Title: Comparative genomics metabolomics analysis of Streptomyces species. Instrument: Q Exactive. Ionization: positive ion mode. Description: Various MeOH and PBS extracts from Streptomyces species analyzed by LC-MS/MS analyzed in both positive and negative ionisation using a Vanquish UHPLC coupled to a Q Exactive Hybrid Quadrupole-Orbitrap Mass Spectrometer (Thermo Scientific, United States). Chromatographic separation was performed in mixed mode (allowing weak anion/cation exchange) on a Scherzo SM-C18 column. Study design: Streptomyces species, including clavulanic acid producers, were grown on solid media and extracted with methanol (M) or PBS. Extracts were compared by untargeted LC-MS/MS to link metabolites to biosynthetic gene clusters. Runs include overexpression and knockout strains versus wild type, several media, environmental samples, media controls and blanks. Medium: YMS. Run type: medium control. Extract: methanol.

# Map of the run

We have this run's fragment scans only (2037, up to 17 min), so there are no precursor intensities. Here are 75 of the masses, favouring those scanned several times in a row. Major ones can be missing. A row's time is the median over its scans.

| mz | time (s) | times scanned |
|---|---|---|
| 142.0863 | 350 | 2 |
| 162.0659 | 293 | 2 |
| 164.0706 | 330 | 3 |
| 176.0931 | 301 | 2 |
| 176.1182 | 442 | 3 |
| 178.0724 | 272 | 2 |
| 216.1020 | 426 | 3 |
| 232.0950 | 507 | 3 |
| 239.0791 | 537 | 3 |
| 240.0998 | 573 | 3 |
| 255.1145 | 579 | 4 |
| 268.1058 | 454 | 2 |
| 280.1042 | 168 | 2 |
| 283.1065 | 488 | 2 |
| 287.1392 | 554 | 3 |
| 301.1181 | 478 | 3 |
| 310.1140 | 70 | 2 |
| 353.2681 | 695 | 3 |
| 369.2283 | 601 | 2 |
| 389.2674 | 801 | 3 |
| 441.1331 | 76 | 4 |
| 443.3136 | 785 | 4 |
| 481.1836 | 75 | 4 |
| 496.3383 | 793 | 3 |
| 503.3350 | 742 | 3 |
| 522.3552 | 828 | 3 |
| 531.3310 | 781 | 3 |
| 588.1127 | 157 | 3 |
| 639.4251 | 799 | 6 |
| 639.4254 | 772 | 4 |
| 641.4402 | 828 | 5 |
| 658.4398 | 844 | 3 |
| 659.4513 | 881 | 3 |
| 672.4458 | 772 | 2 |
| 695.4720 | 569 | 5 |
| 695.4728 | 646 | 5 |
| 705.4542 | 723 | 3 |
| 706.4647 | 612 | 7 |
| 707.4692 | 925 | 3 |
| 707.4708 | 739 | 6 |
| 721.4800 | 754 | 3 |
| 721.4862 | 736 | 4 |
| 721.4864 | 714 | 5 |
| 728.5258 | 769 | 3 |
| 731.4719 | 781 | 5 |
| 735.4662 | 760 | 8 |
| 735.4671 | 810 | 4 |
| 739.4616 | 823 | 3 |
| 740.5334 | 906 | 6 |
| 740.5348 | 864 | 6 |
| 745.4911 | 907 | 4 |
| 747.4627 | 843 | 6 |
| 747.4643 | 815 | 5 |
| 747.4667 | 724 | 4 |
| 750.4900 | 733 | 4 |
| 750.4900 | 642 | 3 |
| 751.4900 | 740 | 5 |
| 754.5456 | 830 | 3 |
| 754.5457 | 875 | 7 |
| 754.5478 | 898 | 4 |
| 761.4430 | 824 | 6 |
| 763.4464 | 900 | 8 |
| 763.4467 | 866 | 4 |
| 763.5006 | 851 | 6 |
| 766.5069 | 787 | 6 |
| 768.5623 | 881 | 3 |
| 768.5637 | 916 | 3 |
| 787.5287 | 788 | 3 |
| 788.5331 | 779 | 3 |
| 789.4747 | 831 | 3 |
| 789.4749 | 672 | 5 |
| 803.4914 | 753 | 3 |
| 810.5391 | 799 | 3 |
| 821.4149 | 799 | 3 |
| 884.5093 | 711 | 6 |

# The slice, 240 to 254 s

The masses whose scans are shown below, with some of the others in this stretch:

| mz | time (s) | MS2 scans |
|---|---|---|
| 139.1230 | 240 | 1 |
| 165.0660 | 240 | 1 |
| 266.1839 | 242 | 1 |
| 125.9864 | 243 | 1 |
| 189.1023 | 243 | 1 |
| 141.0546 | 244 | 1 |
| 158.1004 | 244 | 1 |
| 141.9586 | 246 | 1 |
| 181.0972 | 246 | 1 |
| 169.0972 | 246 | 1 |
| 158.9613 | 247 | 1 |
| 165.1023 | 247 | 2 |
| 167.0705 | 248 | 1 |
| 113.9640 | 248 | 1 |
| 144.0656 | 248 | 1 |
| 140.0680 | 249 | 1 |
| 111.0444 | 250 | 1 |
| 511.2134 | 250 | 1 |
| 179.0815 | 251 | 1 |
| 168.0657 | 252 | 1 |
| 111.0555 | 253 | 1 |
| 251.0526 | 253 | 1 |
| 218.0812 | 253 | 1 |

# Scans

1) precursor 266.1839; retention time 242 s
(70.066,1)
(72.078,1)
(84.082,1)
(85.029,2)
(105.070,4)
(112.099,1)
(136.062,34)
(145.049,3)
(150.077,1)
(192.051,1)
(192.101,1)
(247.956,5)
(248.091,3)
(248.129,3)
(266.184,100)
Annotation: Fragments with one fitting formula: 85.029 C4H5O2+. No formula scored well. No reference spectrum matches.

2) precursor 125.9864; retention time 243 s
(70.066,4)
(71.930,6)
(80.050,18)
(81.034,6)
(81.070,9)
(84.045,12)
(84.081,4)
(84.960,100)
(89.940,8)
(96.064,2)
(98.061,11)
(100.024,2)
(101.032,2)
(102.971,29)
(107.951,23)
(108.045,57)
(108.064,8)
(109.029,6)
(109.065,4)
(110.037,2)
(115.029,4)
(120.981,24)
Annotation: Reads as calcium adduct ion (CaC3H4NO2+). Confidence 0.65.

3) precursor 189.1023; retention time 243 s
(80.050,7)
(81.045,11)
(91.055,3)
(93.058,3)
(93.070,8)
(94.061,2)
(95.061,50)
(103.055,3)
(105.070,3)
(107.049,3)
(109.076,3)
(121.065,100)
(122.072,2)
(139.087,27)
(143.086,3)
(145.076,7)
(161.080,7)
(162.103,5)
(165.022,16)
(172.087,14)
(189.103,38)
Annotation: Ion formula C11H13N2O+; adduct and structure open. Confidence 0.93.
Peaks:
- 80.050: C5H6N+
- 81.045: C4H5N2+
- 93.070: C7H9+ loss of C4H4N2O
- 95.061: C5H7N2+ loss of C6H6O
- 121.065: C8H9O+ loss of C3H4N2
- 139.087: C7H11N2O+ loss of C4H2
- 145.076: C9H9N2+ loss of C2H4O
- 189.103: C11H13N2O+ precursor

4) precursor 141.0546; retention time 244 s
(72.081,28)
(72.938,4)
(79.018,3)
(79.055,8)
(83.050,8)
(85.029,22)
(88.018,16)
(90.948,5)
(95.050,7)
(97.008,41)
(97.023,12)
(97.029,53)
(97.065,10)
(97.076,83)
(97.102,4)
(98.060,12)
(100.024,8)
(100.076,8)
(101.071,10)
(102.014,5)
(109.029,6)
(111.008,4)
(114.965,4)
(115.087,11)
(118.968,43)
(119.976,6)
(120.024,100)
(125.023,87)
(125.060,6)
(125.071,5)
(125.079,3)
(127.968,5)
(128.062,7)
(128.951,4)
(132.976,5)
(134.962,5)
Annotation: Likely formula C7H8O3 ([M+H]+, ion C7H9O3+). Much of the strong signal is not assigned to this ion.

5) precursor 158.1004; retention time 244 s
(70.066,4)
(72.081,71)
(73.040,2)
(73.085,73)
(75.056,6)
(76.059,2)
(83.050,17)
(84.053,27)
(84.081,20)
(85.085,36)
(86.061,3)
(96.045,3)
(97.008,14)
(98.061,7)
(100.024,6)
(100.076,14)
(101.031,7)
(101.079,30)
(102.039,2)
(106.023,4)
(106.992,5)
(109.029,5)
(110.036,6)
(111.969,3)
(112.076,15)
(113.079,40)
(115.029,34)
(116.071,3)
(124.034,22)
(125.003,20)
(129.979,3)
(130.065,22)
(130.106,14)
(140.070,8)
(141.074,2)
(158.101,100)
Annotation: Ion formula C7H13N2O2+; adduct and structure open. What was isolated is the M+1 isotope of that ion.

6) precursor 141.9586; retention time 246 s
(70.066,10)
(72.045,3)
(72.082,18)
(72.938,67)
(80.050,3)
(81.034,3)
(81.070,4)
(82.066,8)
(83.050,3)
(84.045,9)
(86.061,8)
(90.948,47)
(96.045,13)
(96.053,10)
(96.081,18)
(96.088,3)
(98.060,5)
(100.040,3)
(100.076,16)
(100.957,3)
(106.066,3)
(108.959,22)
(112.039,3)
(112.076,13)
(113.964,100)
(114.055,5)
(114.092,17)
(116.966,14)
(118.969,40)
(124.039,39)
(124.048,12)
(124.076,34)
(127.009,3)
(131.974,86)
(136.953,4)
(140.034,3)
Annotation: Reads as inorganic or metal-containing ion. Confidence 0.80.

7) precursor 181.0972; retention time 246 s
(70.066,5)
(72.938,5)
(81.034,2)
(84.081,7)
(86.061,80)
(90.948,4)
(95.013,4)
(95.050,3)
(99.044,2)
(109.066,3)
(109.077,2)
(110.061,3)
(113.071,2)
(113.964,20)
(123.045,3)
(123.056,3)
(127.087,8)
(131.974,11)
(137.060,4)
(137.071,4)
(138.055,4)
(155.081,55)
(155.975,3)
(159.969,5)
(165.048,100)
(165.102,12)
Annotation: Ion formula C9H13N2O2+; adduct and structure open. A better scan would help confirm this.

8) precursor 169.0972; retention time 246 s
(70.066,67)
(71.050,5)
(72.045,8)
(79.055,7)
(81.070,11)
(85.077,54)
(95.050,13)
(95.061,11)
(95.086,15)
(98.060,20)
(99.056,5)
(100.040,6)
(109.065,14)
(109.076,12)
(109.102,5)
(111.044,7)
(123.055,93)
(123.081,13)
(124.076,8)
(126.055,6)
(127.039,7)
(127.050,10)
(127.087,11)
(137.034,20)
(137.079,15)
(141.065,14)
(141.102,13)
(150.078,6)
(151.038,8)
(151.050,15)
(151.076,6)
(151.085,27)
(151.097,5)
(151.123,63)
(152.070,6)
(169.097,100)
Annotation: Likely formula C8H12N2O2 ([M+H]+, ion C8H13N2O2+). Confidence 0.88.
Peaks:
- 70.066: C4H8N+ loss of C4H5NO2
- 71.050: C4H7O+ loss of C4H6N2O
- 72.045: C3H6NO+ loss of C5H7NO
- 79.055: C6H7+ loss of C2H6N2O2
- 81.070: C6H9+ loss of C2H4N2O2
- 85.077: C4H9N2+ loss of C4H4O2
- 95.050: C6H7O+ loss of C2H6N2O
- 95.061: C5H7N2+ loss of C3H6O2
- 95.086: C7H11+ loss of CH2N2O2
- 98.060: C5H8NO+ loss of C3H5NO
- 99.056: C4H7N2O+ loss of C4H6O
- 100.040: C4H6NO2+ loss of C4H7N
- 109.065: C7H9O+ loss of CH4N2O
- 109.076: C6H9N2+ loss of C2H4O2
- 111.044: C6H7O2+ loss of C2H6N2
- 123.055: C6H7N2O+ loss of C2H6O
- 124.076: C7H10NO+ loss of CH3NO
- 126.055: C6H8NO2+ loss of C2H5N
- 127.050: C5H7N2O2+ loss of C3H6
- 127.087: C6H11N2O+ loss of C2H2O
- 141.065: C6H9N2O2+ loss of C2H4
- 141.102: C7H13N2O+ loss of CO
- 169.097: C8H13N2O2+ precursor
Possible structures for C8H12N2O2 [M+H]+ (probability):
- Cyclo(-Ala-Pro), CC1N=C(O)C2CCCN2C1=O, p=37%
- 3-cyclopropyl-1,4-diazepane-2,5-dione, O=C1CCNC(=O)C(C2CC2)N1, p=3%
- not listed, p=60%

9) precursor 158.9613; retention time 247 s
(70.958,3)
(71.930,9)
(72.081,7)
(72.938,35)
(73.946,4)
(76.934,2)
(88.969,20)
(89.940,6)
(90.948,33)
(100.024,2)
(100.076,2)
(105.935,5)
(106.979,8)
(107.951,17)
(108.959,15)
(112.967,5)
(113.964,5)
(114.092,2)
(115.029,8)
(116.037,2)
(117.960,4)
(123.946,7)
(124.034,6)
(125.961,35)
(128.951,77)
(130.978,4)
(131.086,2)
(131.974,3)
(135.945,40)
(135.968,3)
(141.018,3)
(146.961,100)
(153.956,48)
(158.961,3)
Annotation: Reads as salt cluster ion. Confidence 0.80.

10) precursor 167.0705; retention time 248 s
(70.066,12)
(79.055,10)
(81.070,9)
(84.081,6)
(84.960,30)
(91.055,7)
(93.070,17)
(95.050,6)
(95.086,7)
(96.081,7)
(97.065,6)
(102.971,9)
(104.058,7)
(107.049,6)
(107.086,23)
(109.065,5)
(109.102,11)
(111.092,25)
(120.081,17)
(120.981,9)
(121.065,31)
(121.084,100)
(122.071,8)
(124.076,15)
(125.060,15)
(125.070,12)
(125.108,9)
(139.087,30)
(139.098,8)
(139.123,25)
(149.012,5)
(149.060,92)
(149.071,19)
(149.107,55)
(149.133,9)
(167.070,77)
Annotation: Precursor loses H2O to 149.060, C2H2O to 125.060, CH2O2 to 121.065, C2H2O3 to 93.070. Fragments with one fitting formula: 125.060 C7H9O2+, 121.065 C8H9O+, 109.065 C7H9O+, 107.086 C8H11+, 107.049 C7H7O+, 97.065 C6H9O+, 95.086 C7H11+, 95.050 C6H7O+, 93.070 C7H9+, 91.055 C7H7+, 81.070 C6H9+, 79.055 C6H7+. No formula scored well. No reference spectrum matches.

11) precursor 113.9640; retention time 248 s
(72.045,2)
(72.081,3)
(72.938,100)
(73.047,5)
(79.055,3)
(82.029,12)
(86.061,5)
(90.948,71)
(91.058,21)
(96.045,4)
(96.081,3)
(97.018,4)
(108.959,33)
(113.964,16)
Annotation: Reads as iron adduct ion (FeC2H4NO+). Confidence 0.97.

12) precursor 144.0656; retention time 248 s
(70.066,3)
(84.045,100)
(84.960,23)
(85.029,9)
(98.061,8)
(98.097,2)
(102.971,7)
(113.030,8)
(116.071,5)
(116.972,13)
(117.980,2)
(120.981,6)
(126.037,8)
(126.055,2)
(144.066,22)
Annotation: Ion formula C6H10NO3+; adduct and structure open. A better scan would help confirm this. Confidence 0.97.
Peaks:
- 84.045: C4H6NO+ loss of C2H4O2
- 85.029: C4H5O2+ loss of C2H5NO
- 98.061: C5H8NO+ loss of CH2O2
- 116.071: C5H10NO2+ loss of CO
- 144.066: C6H10NO3+ precursor

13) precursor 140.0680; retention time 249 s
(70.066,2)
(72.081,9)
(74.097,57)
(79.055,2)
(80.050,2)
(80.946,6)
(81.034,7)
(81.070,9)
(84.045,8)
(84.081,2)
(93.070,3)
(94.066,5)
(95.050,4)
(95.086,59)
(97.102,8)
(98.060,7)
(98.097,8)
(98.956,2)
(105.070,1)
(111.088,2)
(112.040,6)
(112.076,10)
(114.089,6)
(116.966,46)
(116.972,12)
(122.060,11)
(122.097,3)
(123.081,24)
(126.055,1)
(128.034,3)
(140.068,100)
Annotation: Fragments with one fitting formula: 98.060 C5H8NO+, 84.045 C4H6NO+, 72.081 C4H10N+. No formula scored well. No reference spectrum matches.

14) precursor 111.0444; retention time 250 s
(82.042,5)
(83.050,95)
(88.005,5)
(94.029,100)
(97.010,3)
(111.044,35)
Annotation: Tentative composition C6H7O2+. A better scan would help confirm this.

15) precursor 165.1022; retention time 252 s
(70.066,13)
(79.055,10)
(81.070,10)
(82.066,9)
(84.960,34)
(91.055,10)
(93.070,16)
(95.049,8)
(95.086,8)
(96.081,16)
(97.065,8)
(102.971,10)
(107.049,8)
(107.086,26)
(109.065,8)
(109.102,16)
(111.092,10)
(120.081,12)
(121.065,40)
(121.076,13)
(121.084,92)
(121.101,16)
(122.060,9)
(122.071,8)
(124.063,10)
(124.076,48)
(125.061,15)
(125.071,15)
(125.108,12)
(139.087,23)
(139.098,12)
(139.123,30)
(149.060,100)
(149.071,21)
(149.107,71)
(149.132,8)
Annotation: Ion formula C9H13N2O+; adduct and structure open. A better scan would help confirm this.

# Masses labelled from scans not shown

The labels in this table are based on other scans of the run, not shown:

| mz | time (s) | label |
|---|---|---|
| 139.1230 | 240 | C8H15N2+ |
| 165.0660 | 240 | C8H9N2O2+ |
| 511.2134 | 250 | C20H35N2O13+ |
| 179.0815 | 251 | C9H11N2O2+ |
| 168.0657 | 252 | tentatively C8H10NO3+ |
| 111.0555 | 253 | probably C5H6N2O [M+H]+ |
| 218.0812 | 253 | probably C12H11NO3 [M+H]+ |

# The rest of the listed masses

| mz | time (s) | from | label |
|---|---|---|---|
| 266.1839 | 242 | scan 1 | unknown |
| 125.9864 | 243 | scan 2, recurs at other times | probably a calcium adduct ion (perhaps background, or a peak's tail) |
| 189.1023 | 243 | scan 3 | C11H13N2O+ |
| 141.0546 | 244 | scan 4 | probably C7H8O3 [M+H]+ (the spectrum may be mixed) |
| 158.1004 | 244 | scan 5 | perhaps an isotope peak of C7H13N2O2+ |
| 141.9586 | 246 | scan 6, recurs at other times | probably an inorganic or metal-containing ion (perhaps background, or a peak's tail) |
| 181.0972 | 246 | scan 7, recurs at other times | probably C9H13N2O2+ (perhaps background, or a peak's tail) |
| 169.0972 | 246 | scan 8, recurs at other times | probably C8H12N2O2 [M+H]+ (perhaps background, or a peak's tail) |
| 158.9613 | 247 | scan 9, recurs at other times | probably a salt cluster ion (perhaps background, or a peak's tail) |
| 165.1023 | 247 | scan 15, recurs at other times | probably C9H13N2O+ (perhaps background, or a peak's tail) |
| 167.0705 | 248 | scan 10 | unknown |
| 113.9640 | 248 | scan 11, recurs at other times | probably an iron adduct ion (perhaps background, or a peak's tail) |
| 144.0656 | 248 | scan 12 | probably C6H10NO3+ |
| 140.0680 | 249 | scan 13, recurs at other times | unknown (perhaps background, or a peak's tail) |
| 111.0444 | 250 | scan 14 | tentatively C6H7O2+ |
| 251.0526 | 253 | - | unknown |